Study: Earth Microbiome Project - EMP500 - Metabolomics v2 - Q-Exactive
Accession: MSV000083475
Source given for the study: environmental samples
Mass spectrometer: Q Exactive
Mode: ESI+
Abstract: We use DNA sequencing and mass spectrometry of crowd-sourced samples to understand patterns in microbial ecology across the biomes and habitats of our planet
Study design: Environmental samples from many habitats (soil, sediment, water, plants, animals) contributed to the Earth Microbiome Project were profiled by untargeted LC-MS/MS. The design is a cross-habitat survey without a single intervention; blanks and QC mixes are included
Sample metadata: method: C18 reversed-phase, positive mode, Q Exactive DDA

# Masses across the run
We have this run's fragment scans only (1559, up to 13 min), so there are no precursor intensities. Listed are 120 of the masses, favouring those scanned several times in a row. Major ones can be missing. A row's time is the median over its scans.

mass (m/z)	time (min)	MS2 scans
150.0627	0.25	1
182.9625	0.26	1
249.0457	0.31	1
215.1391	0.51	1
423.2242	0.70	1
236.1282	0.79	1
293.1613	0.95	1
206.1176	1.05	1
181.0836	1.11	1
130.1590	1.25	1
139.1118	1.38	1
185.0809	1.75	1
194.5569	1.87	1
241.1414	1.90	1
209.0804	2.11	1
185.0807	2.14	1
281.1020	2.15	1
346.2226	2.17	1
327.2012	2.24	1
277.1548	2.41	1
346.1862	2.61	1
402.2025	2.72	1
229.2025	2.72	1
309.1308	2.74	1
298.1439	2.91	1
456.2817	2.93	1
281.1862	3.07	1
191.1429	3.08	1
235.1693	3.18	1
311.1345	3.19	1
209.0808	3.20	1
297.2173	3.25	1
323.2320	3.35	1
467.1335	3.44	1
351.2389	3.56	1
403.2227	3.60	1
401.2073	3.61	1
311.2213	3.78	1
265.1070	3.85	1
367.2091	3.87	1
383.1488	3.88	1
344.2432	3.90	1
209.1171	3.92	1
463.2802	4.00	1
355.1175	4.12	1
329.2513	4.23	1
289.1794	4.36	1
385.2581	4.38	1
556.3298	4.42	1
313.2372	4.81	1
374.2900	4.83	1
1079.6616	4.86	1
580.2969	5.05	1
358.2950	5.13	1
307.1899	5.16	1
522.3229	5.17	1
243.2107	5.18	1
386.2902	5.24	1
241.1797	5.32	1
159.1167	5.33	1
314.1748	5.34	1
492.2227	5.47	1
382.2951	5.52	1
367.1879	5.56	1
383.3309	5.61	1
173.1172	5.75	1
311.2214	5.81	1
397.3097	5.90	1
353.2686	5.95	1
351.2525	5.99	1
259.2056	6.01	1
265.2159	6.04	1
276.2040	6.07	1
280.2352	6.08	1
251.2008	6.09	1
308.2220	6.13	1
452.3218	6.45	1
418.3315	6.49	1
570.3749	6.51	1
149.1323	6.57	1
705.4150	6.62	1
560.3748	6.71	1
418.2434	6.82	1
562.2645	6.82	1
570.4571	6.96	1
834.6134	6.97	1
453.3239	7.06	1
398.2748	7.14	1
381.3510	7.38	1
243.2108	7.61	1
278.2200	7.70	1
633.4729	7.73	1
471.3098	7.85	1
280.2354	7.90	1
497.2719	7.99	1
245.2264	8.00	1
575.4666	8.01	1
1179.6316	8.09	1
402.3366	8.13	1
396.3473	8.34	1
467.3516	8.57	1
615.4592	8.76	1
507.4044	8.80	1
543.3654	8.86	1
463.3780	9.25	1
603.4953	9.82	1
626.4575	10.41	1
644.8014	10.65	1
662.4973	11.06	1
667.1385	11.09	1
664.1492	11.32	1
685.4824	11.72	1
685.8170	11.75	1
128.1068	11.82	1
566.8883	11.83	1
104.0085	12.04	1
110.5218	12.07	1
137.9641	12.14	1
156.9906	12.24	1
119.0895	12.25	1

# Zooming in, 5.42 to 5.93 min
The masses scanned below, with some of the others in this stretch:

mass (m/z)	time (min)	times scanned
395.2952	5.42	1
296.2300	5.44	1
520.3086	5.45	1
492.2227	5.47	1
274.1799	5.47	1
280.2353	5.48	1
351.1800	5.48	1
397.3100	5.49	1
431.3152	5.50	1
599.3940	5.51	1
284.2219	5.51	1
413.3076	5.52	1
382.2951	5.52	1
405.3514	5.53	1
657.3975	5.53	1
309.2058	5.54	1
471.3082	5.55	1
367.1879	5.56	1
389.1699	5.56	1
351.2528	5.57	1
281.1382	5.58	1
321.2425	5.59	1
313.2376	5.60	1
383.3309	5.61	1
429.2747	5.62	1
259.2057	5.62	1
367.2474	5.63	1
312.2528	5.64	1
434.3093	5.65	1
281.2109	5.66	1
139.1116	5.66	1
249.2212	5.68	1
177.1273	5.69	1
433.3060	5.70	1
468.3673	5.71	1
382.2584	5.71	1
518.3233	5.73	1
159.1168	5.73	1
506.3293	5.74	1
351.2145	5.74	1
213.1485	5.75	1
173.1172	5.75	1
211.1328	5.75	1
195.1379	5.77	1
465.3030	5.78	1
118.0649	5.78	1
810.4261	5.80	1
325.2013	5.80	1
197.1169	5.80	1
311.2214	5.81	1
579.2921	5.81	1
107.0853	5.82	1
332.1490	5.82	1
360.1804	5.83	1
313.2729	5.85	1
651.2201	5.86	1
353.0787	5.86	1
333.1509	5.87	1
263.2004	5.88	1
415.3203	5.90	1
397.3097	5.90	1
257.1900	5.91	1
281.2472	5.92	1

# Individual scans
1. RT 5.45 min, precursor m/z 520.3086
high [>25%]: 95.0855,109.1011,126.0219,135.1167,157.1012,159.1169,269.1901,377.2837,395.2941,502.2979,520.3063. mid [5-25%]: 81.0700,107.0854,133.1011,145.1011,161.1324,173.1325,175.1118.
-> Tentative composition C29H46NO5S+. Estimated probability 0.78.
Annotated peaks:
  81.0700 C6H9+
  95.0855 C7H11+
  107.0854 C8H11+
  109.1011 C8H13+
  126.0219 C2H8NO3S+
  133.1011 C10H13+
  135.1167 C10H15+
  145.1011 C11H13+
  157.1012 C12H13+
  159.1169 C12H15+
  161.1324 C12H17+
  173.1325 C13H17+
  175.1118 C12H15O+
  269.1901 C19H25O+
  377.2837 C27H37O+
  395.2941 C27H39O2+ loss of C2H7NO3S
  502.2979 C29H44NO4S+ loss of H2O
  520.3063 precursor

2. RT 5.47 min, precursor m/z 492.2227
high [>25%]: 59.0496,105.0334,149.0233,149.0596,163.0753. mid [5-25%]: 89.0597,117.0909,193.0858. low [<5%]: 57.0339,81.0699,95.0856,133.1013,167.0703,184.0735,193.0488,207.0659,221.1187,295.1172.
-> Ion C25H34NO9+, likely [M+NH4]+ of C25H30O9; structure open. Estimated probability 0.99.
Annotated peaks:
  59.0496 C3H7O+
  89.0597 C4H9O2+
  105.0334 C7H5O+
  117.0909 C6H13O2+
  149.0233 C8H5O3+
  149.0596 C9H9O2+
  163.0753 C10H11O2+
  193.0858 C11H13O3+

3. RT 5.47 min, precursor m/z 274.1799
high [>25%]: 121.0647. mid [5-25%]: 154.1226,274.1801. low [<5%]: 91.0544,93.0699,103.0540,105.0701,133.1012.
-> Composition C17H24NO2+; not identified further. Estimated probability 0.99.
Annotated peaks:
  93.0699 C7H9+ loss of C10H15NO2
  121.0647 C8H9O+ loss of C9H15NO
  154.1226 C9H16NO+ loss of C8H8O
  274.1801 precursor

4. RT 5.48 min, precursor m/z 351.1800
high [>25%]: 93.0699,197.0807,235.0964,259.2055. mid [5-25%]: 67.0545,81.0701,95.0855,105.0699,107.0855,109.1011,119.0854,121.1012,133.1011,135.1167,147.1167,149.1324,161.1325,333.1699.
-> Tentative composition C19H27O6+. Estimated probability 0.53.
Annotated peaks:
  67.0545 C5H7+
  81.0701 C6H9+
  93.0699 C7H9+
  95.0855 C7H11+
  105.0699 C8H9+
  107.0855 C8H11+
  109.1011 C8H13+
  119.0854 C9H11+
  121.1012 C9H13+
  133.1011 C10H13+
  135.1167 C10H15+
  147.1167 C11H15+
  149.1324 C11H17+
  161.1325 C12H17+ loss of C7H10O6
  197.0807 C10H13O4+ loss of C9H14O2
  235.0964 C13H15O4+ loss of C6H12O2
  333.1699 C19H25O5+ loss of H2O

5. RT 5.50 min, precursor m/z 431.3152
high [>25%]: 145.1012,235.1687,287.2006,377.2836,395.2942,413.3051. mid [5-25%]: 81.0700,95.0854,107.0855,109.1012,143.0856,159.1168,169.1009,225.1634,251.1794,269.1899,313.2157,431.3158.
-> Composition C27H43O4+; not identified further. Estimated probability 1.00.
Annotated peaks:
  81.0700 C6H9+
  95.0854 C7H11+
  107.0855 C8H11+
  109.1012 C8H13+
  143.0856 C11H11+
  145.1012 C11H13+
  159.1168 C12H15+
  169.1009 C13H13+
  225.1634 C17H21+
  235.1687 C15H23O2+ loss of C12H20O2
  269.1899 C19H25O+ loss of C8H18O3
  287.2006 C19H27O2+ loss of C8H16O2
  313.2157 C21H29O2+ loss of C6H14O2
  377.2836 C27H37O+ loss of 3 H2O
  395.2942 C27H39O2+ loss of 2 H2O
  413.3051 C27H41O3+ loss of H2O
  431.3158 precursor

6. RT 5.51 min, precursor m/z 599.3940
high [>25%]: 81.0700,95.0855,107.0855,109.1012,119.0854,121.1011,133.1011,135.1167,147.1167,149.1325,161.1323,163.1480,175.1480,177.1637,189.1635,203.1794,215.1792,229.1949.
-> [M+H-2H2O]+ of C36H58O9; a weak lead is soyasapogenol B 3-O-beta-glucuronide, CC1(C)CC(O)C2(C)CCC3(C)C(=CCC4C5(C)CCC(OC6OC(C(=O)O)C(O)C(O)C6O)C(C)(CO)C5CCC43C)C2C1 or something close to it. Estimated probability 0.51.
Ranked candidates for C36H58O9 [M+H-2H2O]+:
  soyasapogenol B 3-O-beta-glucuronide, CC1(C)CC(O)C2(C)CCC3(C)C(=CCC4C5(C)CCC(OC6OC(C(=O)O)C(O)C(O)C6O)C(C)(CO)C5CCC43C)C2C1: 24%
  other: 76%
Annotated peaks:
  81.0700 C6H9+
  95.0855 C7H11+
  107.0855 C8H11+
  109.1012 C8H13+
  119.0854 C9H11+
  121.1011 C9H13+
  133.1011 C10H13+
  135.1167 C10H15+
  147.1167 C11H15+
  149.1325 C11H17+
  161.1323 C12H17+
  163.1480 C12H19+
  175.1480 C13H19+
  177.1637 C13H21+
  189.1635 C14H21+
  203.1794 C15H23+
  215.1792 C16H23+
  229.1949 C17H25+

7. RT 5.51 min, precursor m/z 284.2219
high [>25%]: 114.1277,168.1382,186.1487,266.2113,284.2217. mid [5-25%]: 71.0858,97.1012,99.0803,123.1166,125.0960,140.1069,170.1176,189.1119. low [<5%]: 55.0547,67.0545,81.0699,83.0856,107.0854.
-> Composition C16H30NO3+; not identified further. Estimated probability 0.99.
Annotated peaks:
  71.0858 C5H11+
  97.1012 C7H13+ loss of C9H17NO3
  99.0803 C6H11O+ loss of C10H19NO2
  107.0854 C8H11+ loss of C8H19NO3
  114.1277 C7H16N+ loss of C9H14O3
  123.1166 C9H15+ loss of C7H15NO3
  125.0960 C8H13O+ loss of C8H17NO2
  140.1069 C8H14NO+ loss of C8H16O2
  168.1382 C10H18NO+ loss of C6H12O2
  170.1176 C9H16NO2+ loss of C7H14O
  186.1487 C10H20NO2+ loss of C6H10O
  266.2113 C16H28NO2+ loss of H2O
  284.2217 precursor

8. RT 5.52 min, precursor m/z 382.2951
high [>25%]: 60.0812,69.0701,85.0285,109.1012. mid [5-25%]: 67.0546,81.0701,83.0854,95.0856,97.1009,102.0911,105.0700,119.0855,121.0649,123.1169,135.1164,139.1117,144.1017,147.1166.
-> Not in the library, but it fragments like CAR 18:2 offset by -42.0470 = -C3H6. Ion C22H40NO4+, neutral C22H39NO4. The formula is firmer than the structure.
Annotated peaks:
  60.0812 C3H10N+
  67.0546 C5H7+
  69.0701 C5H9+
  81.0701 C6H9+
  83.0854 C6H11+
  85.0285 C4H5O2+
  95.0856 C7H11+
  97.1009 C7H13+
  105.0700 C8H9+
  109.1012 C8H13+
  119.0855 C9H11+
  123.1169 C9H15+
  144.1017 C7H14NO2+
  147.1166 C11H15+

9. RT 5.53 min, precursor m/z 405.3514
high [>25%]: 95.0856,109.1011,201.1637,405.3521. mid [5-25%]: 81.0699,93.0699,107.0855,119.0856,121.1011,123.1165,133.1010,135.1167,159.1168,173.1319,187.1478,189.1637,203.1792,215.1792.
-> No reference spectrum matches. No formula scored well. Low-mass fragments fit 173.1319 C13H17+, 159.1168 C12H15+, 135.1167 C10H15+, 133.1010 C10H13+, 123.1165 C9H15+, 121.1011 C9H13+, 119.0856 C9H11+, 109.1011 C8H13+, 107.0855 C8H11+, 95.0856 C7H11+, 93.0699 C7H9+, 81.0699 C6H9+.

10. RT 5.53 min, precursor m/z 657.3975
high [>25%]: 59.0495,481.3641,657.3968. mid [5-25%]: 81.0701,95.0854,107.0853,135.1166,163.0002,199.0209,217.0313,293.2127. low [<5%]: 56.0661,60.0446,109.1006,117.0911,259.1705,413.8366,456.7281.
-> Ion C36H58NaO9+, likely [M+Na]+ of C36H58O9; structure open. Estimated probability 0.94.
Ranked candidates for C36H58O9 [M+Na]+:
  soyasapogenol B 3-O-beta-glucuronide, CC1(C)CC(O)C2(C)CCC3(C)C(=CCC4C5(C)CCC(OC6OC(C(=O)O)C(O)C(O)C6O)C(C)(CO)C5CCC43C)C2C1: 14%
  other: 86%
Annotated peaks:
  59.0495 C3H7O+
  81.0701 C6H9+
  95.0854 C7H11+
  107.0853 C8H11+
  109.1006 C8H13+
  117.0911 C6H13O2+
  135.1166 C10H15+
  163.0002 C6H4NaO4+
  199.0209 C6H8NaO6+
  217.0313 C6H10NaO7+
  481.3641 C30H50NaO3+ loss of C6H8O6
  657.3968 precursor

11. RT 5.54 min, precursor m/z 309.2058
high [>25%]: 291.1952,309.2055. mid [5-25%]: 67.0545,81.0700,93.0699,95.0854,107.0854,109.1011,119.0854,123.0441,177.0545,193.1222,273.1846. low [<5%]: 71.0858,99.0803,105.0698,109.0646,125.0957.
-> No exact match. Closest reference: FA 18:2;O3 ([M+H-2H2O]+ 293.2111), shifted by +15.9949 (+O). That gives C18H29O4+. Most simply an extra oxygen (hydroxylated or oxidized form), position undetermined. Treat the relationship as a lead only.
Annotated peaks:
  67.0545 C5H7+
  81.0700 C6H9+
  93.0699 C7H9+
  95.0854 C7H11+
  99.0803 C6H11O+
  105.0698 C8H9+
  107.0854 C8H11+
  109.0646 C7H9O+
  109.1011 C8H13+
  119.0854 C9H11+ loss of C9H18O4
  123.0441 C7H7O2+ loss of C11H22O2
  125.0957 C8H13O+ loss of C10H16O3
  273.1846 C18H25O2+ loss of 2 H2O
  291.1952 C18H27O3+ loss of H2O
  309.2055 precursor

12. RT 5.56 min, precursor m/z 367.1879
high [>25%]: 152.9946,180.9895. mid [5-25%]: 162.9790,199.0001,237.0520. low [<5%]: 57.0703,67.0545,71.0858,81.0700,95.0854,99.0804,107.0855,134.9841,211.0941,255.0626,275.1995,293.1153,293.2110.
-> Ion C16H32O7P+, likely [M+H]+ of C16H31O7P; structure open. Estimated probability 0.94. Class: Organic phosphonic acids and derivatives.
Ranked candidates for C16H31O7P [M+H]+:
  CCCCOC(=O)CC(C(=O)O)P(=O)(OCCCC)OCCCC (in silico): 7%
  CCCCOC(=O)CC(C(=O)OCCCC)P(=O)(OCC)OCC (in silico): 5%
  other: 88%
Annotated peaks:
  134.9841 C3H4O4P+
  152.9946 C3H6O5P+
  162.9790 C4H4O5P+
  180.9895 C4H6O6P+ loss of C12H26O
  199.0001 C4H8O7P+ loss of C12H24
  237.0520 C8H14O6P+ loss of C8H18O
  255.0626 C8H16O7P+ loss of C8H16

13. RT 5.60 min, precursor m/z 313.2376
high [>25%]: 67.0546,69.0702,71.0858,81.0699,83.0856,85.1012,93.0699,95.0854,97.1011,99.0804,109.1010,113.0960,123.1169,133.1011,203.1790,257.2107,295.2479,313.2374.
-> Composition C18H33O4+; not identified further. Estimated probability 1.00.
Annotated peaks:
  67.0546 C5H7+
  69.0702 C5H9+
  71.0858 C5H11+
  81.0699 C6H9+
  83.0856 C6H11+
  85.1012 C6H13+
  93.0699 C7H9+
  95.0854 C7H11+
  97.1011 C7H13+
  99.0804 C6H11O+
  109.1010 C8H13+
  113.0960 C7H13O+
  123.1169 C9H15+ loss of C9H18O4
  133.1011 C10H13+
  203.1790 C15H23+
  257.2107 C15H29O3+ loss of C3H4O
  313.2374 precursor

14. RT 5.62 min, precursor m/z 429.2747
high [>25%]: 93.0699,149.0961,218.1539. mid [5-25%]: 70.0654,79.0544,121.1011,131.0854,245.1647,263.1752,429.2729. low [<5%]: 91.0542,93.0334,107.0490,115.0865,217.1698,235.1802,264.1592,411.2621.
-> Ion C25H37N2O4+, likely [M+H]+ of C25H36N2O4; structure open. Estimated probability 0.74.
Annotated peaks:
  70.0654 C4H8N+
  79.0544 C6H7+
  93.0699 C7H9+
  121.1011 C9H13+
  131.0854 C10H11+
  149.0961 C10H13O+
  218.1539 C14H20NO+
  245.1647 C15H21N2O+ loss of C10H16O3
  263.1752 C15H23N2O2+ loss of C10H14O2
  429.2729 precursor

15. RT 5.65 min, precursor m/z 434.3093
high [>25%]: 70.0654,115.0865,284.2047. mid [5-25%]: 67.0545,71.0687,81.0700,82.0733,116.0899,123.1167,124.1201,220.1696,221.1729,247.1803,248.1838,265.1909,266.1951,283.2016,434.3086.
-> Composition C25H41N2O4+; not identified further. The selected precursor is its M+1 isotope peak. Estimated probability 0.94.

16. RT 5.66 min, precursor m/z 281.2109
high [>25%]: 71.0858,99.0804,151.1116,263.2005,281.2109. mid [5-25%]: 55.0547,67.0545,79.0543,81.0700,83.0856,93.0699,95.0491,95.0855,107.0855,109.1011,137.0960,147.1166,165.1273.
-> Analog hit: FA 18:3;O | [M+H]+ | delta -14.0157 | -CH2. That gives C17H28O3 ([M+H]+). Suggests one CH2 fewer (demethylated form or lower homolog). The scaffold is a hypothesis.
Annotated peaks:
  55.0547 C4H7+
  67.0545 C5H7+
  71.0858 C5H11+
  79.0543 C6H7+
  81.0700 C6H9+
  83.0856 C6H11+ loss of C11H18O3
  93.0699 C7H9+ loss of C10H20O3
  95.0491 C6H7O+ loss of C11H22O2
  95.0855 C7H11+ loss of C10H18O3
  99.0804 C6H11O+ loss of C11H18O2
  107.0855 C8H11+ loss of C9H18O3
  109.1011 C8H13+ loss of C9H16O3
  137.0960 C9H13O+ loss of C8H16O2
  147.1166 C11H15+ loss of C6H14O3
  151.1116 C10H15O+ loss of C7H14O2
  165.1273 C11H17O+ loss of C6H12O2
  263.2005 C17H27O2+ loss of H2O
  281.2109 precursor

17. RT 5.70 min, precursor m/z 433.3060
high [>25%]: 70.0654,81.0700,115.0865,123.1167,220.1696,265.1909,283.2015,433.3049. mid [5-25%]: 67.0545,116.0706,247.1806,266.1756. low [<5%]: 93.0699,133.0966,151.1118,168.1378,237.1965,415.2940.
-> Composition C25H41N2O4+; not identified further. Estimated probability 0.98.
Annotated peaks:
  67.0545 C5H7+
  70.0654 C4H8N+
  81.0700 C6H9+
  115.0865 C5H11N2O+
  116.0706 C5H10NO2+
  123.1167 C9H15+
  133.0966 C5H13N2O2+
  220.1696 C14H22NO+
  237.1965 C14H25N2O+ loss of C11H16O3
  247.1806 C15H23N2O+ loss of C10H18O3
  265.1909 C15H25N2O2+ loss of C10H16O2
  266.1756 C15H24NO3+ loss of C10H17NO
  283.2015 C15H27N2O3+ loss of C10H14O
  433.3049 precursor

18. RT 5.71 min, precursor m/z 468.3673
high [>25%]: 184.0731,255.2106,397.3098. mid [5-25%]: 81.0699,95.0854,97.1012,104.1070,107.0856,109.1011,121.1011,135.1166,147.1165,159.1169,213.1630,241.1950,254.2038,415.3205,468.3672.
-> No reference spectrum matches. No formula scored well. Low-mass fragments fit 159.1169 C12H15+, 147.1165 C11H15+, 135.1166 C10H15+, 121.1011 C9H13+, 109.1011 C8H13+, 107.0856 C8H11+, 104.1070 C5H14NO+, 97.1012 C7H13+, 95.0854 C7H11+, 81.0699 C6H9+.

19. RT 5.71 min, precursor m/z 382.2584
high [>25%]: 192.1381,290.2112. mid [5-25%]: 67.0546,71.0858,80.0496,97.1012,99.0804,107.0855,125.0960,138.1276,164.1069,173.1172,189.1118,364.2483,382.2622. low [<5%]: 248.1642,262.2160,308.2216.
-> Ion C21H36NO5+, likely [M+H]+ of C21H35NO5; structure open. Estimated probability 0.96.
Annotated peaks:
  67.0546 C5H7+
  71.0858 C5H11+
  80.0496 C5H6N+
  97.1012 C7H13+
  99.0804 C6H11O+
  107.0855 C8H11+
  125.0960 C8H13O+
  138.1276 C9H16N+
  164.1069 C10H14NO+
  173.1172 C9H17O3+
  189.1118 C9H17O4+ loss of C12H19NO
  192.1381 C12H18NO+ loss of C9H18O4
  248.1642 C15H22NO2+ loss of C6H14O3
  262.2160 C17H28NO+ loss of C4H8O4
  290.2112 C18H28NO2+ loss of C3H8O3
  308.2216 C18H30NO3+ loss of C3H6O2
  364.2483 C21H34NO4+ loss of H2O
  382.2622 precursor

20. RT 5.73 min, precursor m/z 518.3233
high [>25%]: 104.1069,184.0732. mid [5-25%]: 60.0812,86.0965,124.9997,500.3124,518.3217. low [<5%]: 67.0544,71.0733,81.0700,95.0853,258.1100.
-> Fragments are those of a lysophosphatidylcholine. Mass fits LPC 18:3, C26H48NO7P, as [M+H]+. Double-bond position and branching are not determined.
Annotated peaks:
  60.0812 C3H10N+
  86.0965 C5H12N+
  104.1069 C5H14NO+
  124.9997 C2H6O4P+
  184.0732 C5H15NO4P+
  500.3124 C26H47NO6P+ loss of H2O
  518.3217 precursor

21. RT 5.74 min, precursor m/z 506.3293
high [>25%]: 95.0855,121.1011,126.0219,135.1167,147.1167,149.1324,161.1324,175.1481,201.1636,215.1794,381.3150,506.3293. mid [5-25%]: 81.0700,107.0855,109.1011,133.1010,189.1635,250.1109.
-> Level 3: related to the [M+H-2H2O]+ ion of (((7a,12b)-7,12-dihydroxy-24-oxocholan-24-yl)amino)ethanesulfonic acid, CC(CCC(=O)NCCS(=O)(=O)O)C1CCC2C3C(O)CC4CCCCC4(C)C3CC(O)C12C, with +C3H6 (+42.0470 Da). Ion formula C29H48NO4S+. The scaffold is a hypothesis.
Annotated peaks:
  81.0700 C6H9+
  95.0855 C7H11+
  107.0855 C8H11+
  109.1011 C8H13+
  121.1011 C9H13+
  126.0219 C2H8NO3S+
  133.1010 C10H13+
  135.1167 C10H15+
  147.1167 C11H15+
  149.1324 C11H17+
  161.1324 C12H17+
  175.1481 C13H19+
  189.1635 C14H21+
  201.1636 C15H21+
  215.1794 C16H23+
  250.1109 C10H20NO4S+
  381.3150 C27H41O+ loss of C2H7NO3S
  506.3293 precursor

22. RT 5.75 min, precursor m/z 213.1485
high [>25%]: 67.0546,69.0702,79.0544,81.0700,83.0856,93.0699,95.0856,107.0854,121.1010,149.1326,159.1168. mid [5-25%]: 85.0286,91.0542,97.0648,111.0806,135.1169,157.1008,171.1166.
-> Composition C12H21O3+; not identified further. Estimated probability 1.00.
Annotated peaks:
  67.0546 C5H7+ loss of C7H14O3
  69.0702 C5H9+ loss of C7H12O3
  79.0544 C6H7+ loss of C6H14O3
  81.0700 C6H9+ loss of C6H12O3
  83.0856 C6H11+ loss of C6H10O3
  85.0286 C4H5O2+ loss of C8H16O
  91.0542 C7H7+
  93.0699 C7H9+ loss of C5H12O3
  95.0856 C7H11+ loss of C5H10O3
  97.0648 C6H9O+ loss of C6H12O2
  107.0854 C8H11+ loss of C4H10O3
  111.0806 C7H11O+ loss of C5H10O2
  121.1010 C9H13+ loss of C3H8O3
  135.1169 C10H15+ loss of C2H6O3
  149.1326 C11H17+ loss of CH2O2 + H2O
  159.1168 C12H15+ loss of 3 H2O

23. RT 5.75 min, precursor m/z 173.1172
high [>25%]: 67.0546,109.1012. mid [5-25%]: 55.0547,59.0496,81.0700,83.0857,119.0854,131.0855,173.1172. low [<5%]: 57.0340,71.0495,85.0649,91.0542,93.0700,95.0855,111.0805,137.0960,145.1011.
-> Composition C9H17O3+; not identified further. Estimated probability 1.00.
Annotated peaks:
  55.0547 C4H7+ loss of C5H10O3
  59.0496 C3H7O+ loss of C6H10O2
  67.0546 C5H7+ loss of C4H10O3
  81.0700 C6H9+ loss of C3H8O3
  83.0857 C6H11+ loss of C3H6O3
  91.0542 C7H7+
  95.0855 C7H11+ loss of C2H6O3
  109.1012 C8H13+ loss of CH2O2 + H2O
  119.0854 C9H11+ loss of 3 H2O
  173.1172 precursor

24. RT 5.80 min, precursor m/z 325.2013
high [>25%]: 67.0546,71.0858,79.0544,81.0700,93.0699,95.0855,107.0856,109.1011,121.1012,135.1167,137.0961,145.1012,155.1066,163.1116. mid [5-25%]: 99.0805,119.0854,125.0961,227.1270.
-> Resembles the [M+H-H2O]+ spectrum of FA 18:3;O2 (m/z 293.2111); the precursor differs by +O2. That gives C18H29O5+. The link is tentative.
Annotated peaks:
  67.0546 C5H7+
  79.0544 C6H7+
  81.0700 C6H9+
  93.0699 C7H9+
  95.0855 C7H11+
  107.0856 C8H11+
  109.1011 C8H13+
  119.0854 C9H11+
  121.1012 C9H13+
  125.0961 C8H13O+
  135.1167 C10H15+ loss of C8H14O5
  137.0961 C9H13O+ loss of C9H16O4
  145.1012 C11H13+ loss of C7H16O5
  155.1066 C9H15O2+ loss of C9H14O3
  163.1116 C11H15O+ loss of C7H14O4

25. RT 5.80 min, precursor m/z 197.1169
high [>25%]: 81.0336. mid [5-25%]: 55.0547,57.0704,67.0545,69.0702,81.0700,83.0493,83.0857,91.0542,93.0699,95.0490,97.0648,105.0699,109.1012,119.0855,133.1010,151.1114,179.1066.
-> Ion C11H17O3+, likely [M+H]+ of C11H16O3; structure open. Estimated probability 0.96.
Ranked candidates for C11H16O3 [M+H]+:
  7-(furan-2-yl)heptanoic acid, O=C(O)CCCCCCc1ccco1 (in silico): 15%
  other: 85%
Annotated peaks:
  55.0547 C4H7+ loss of C7H10O3
  57.0704 C4H9+ loss of C7H8O3
  67.0545 C5H7+ loss of C6H10O3
  69.0702 C5H9+ loss of C6H8O3
  81.0336 C5H5O+ loss of C6H12O2
  81.0700 C6H9+ loss of C5H8O3
  83.0493 C5H7O+ loss of C6H10O2
  83.0857 C6H11+ loss of C5H6O3
  91.0542 C7H7+ loss of C4H10O3
  93.0699 C7H9+ loss of C4H8O3
  95.0490 C6H7O+ loss of C5H10O2
  97.0648 C6H9O+ loss of C5H8O2
  105.0699 C8H9+ loss of C3H8O3
  109.1012 C8H13+ loss of C3H4O3
  119.0855 C9H11+ loss of C2H6O3
  133.1010 C10H13+ loss of CH2O2 + H2O
  151.1114 C10H15O+ loss of CH2O2
  179.1066 C11H15O2+ loss of H2O

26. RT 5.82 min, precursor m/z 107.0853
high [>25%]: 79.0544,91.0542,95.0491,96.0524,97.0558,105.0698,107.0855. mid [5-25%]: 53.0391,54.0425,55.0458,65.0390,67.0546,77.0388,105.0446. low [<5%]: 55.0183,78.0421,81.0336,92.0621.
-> Composition C8H11+; not identified further.

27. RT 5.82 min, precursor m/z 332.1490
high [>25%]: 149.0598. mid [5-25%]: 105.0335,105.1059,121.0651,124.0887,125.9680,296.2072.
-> Composition C18H22NO5+; not identified further. Estimated probability 0.95.
Annotated peaks:
  105.0335 C7H5O+
  121.0651 C8H9O+
  149.0598 C9H9O2+ loss of C9H13NO3

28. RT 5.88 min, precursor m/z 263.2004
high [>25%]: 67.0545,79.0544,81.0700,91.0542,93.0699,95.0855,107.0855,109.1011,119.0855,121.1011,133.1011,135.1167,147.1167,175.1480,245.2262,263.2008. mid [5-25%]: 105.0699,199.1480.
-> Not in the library, but it fragments like FA 18:4 ethyl ester offset by -42.0470 = -C3H6. That gives C17H26O2 ([M+H]+). Likely change: C3H6 fewer (shorter chain). The link is tentative.
Annotated peaks:
  67.0545 C5H7+ loss of C12H20O2
  79.0544 C6H7+ loss of C11H20O2
  81.0700 C6H9+ loss of C11H18O2
  91.0542 C7H7+ loss of C10H20O2
  93.0699 C7H9+ loss of C10H18O2
  95.0855 C7H11+ loss of C10H16O2
  105.0699 C8H9+ loss of C9H18O2
  107.0855 C8H11+ loss of C9H16O2
  109.1011 C8H13+ loss of C9H14O2
  119.0855 C9H11+ loss of C8H16O2
  121.1011 C9H13+ loss of C8H14O2
  133.1011 C10H13+ loss of C7H14O2
  135.1167 C10H15+ loss of C7H12O2
  147.1167 C11H15+ loss of C6H12O2
  175.1480 C13H19+ loss of C4H8O2
  199.1480 C15H19+
  263.2008 precursor

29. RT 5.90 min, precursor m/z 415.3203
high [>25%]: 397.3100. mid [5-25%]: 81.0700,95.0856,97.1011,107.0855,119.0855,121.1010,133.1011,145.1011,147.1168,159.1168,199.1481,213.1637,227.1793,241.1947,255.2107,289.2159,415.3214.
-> Neutral formula C27H46O5 ([M+H-2H2O]+); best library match trihydroxycholestanoic acid, SMILES C(CCC(C)C1CCC2C3C(O)CC4CC(O)CCC4(C)C3CC(O)C12C)C(C)C(=O)O.
Annotated peaks:
  95.0856 C7H11+
  107.0855 C8H11+
  119.0855 C9H11+
  121.1010 C9H13+
  133.1011 C10H13+
  145.1011 C11H13+
  147.1168 C11H15+
  159.1168 C12H15+
  199.1481 C15H19+
  213.1637 C16H21+
  227.1793 C17H23+ loss of C10H20O3
  241.1947 C18H25+ loss of C9H18O3
  255.2107 C19H27+ loss of C8H16O3
  289.2159 C19H29O2+ loss of C8H14O
  397.3100 C27H41O2+ loss of H2O
  415.3214 precursor

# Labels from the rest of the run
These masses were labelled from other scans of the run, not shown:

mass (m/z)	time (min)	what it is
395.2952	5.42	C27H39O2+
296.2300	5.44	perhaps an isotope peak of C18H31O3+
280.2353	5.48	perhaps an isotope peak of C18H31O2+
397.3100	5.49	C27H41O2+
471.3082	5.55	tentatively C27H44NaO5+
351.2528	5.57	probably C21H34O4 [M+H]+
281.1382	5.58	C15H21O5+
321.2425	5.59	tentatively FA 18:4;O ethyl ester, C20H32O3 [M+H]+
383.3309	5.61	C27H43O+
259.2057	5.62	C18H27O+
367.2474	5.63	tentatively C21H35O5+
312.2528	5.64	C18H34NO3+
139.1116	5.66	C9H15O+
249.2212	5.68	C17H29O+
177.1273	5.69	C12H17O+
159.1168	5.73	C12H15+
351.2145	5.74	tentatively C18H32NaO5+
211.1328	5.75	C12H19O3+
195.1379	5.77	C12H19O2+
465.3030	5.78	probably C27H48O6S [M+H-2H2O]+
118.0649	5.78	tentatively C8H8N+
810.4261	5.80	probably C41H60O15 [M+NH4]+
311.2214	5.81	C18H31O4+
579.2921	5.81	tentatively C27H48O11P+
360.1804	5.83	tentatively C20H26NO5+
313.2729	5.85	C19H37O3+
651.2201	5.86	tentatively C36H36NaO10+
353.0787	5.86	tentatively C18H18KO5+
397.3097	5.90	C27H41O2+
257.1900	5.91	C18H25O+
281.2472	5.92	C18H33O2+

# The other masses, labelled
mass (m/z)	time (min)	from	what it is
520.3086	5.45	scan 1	tentatively C29H46NO5S+
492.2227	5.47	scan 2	probably C25H30O9 [M+NH4]+
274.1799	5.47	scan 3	C17H24NO2+
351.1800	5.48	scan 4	tentatively C19H27O6+
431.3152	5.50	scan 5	C27H43O4+
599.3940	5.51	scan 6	tentatively soyasapogenol B 3-O-beta-glucuronide or an isomer, C36H58O9 [M+H-2H2O]+
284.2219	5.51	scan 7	C16H30NO3+
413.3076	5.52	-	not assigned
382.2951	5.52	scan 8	C22H40NO4+
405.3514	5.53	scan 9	not assigned
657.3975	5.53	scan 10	probably C36H58O9 [M+Na]+
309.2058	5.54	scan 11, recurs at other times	C18H29O4+ (perhaps background, or a peak's tail)
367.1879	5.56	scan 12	probably C16H31O7P [M+H]+
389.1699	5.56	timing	probably [M+Na]+ of the molecule that gives 367.1879 (C16H31O7P)
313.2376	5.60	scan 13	C18H33O4+
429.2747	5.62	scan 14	probably C25H36N2O4 [M+H]+
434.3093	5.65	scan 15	perhaps an isotope peak of C25H41N2O4+
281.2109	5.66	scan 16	probably C17H28O3 [M+H]+
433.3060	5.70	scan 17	C25H41N2O4+
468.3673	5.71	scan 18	not assigned
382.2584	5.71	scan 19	probably C21H35NO5 [M+H]+
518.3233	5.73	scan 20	LPC 18:3, C26H48NO7P [M+H]+
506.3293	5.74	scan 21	C29H48NO4S+
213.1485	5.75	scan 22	C12H21O3+
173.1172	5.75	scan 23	C9H17O3+
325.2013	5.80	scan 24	C18H29O5+
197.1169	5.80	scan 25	probably C11H16O3 [M+H]+
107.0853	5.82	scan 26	probably C8H11+
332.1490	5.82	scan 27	C18H22NO5+
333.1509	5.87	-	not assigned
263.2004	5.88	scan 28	probably C17H26O2 [M+H]+
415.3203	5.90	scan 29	putatively trihydroxycholestanoic acid, C27H46O5 [M+H-2H2O]+

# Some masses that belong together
- At 5.56 min, 2 masses probably come from one molecule, C16H31O7P: 367.1879 [M+H]+ and 389.1699 [M+Na]+.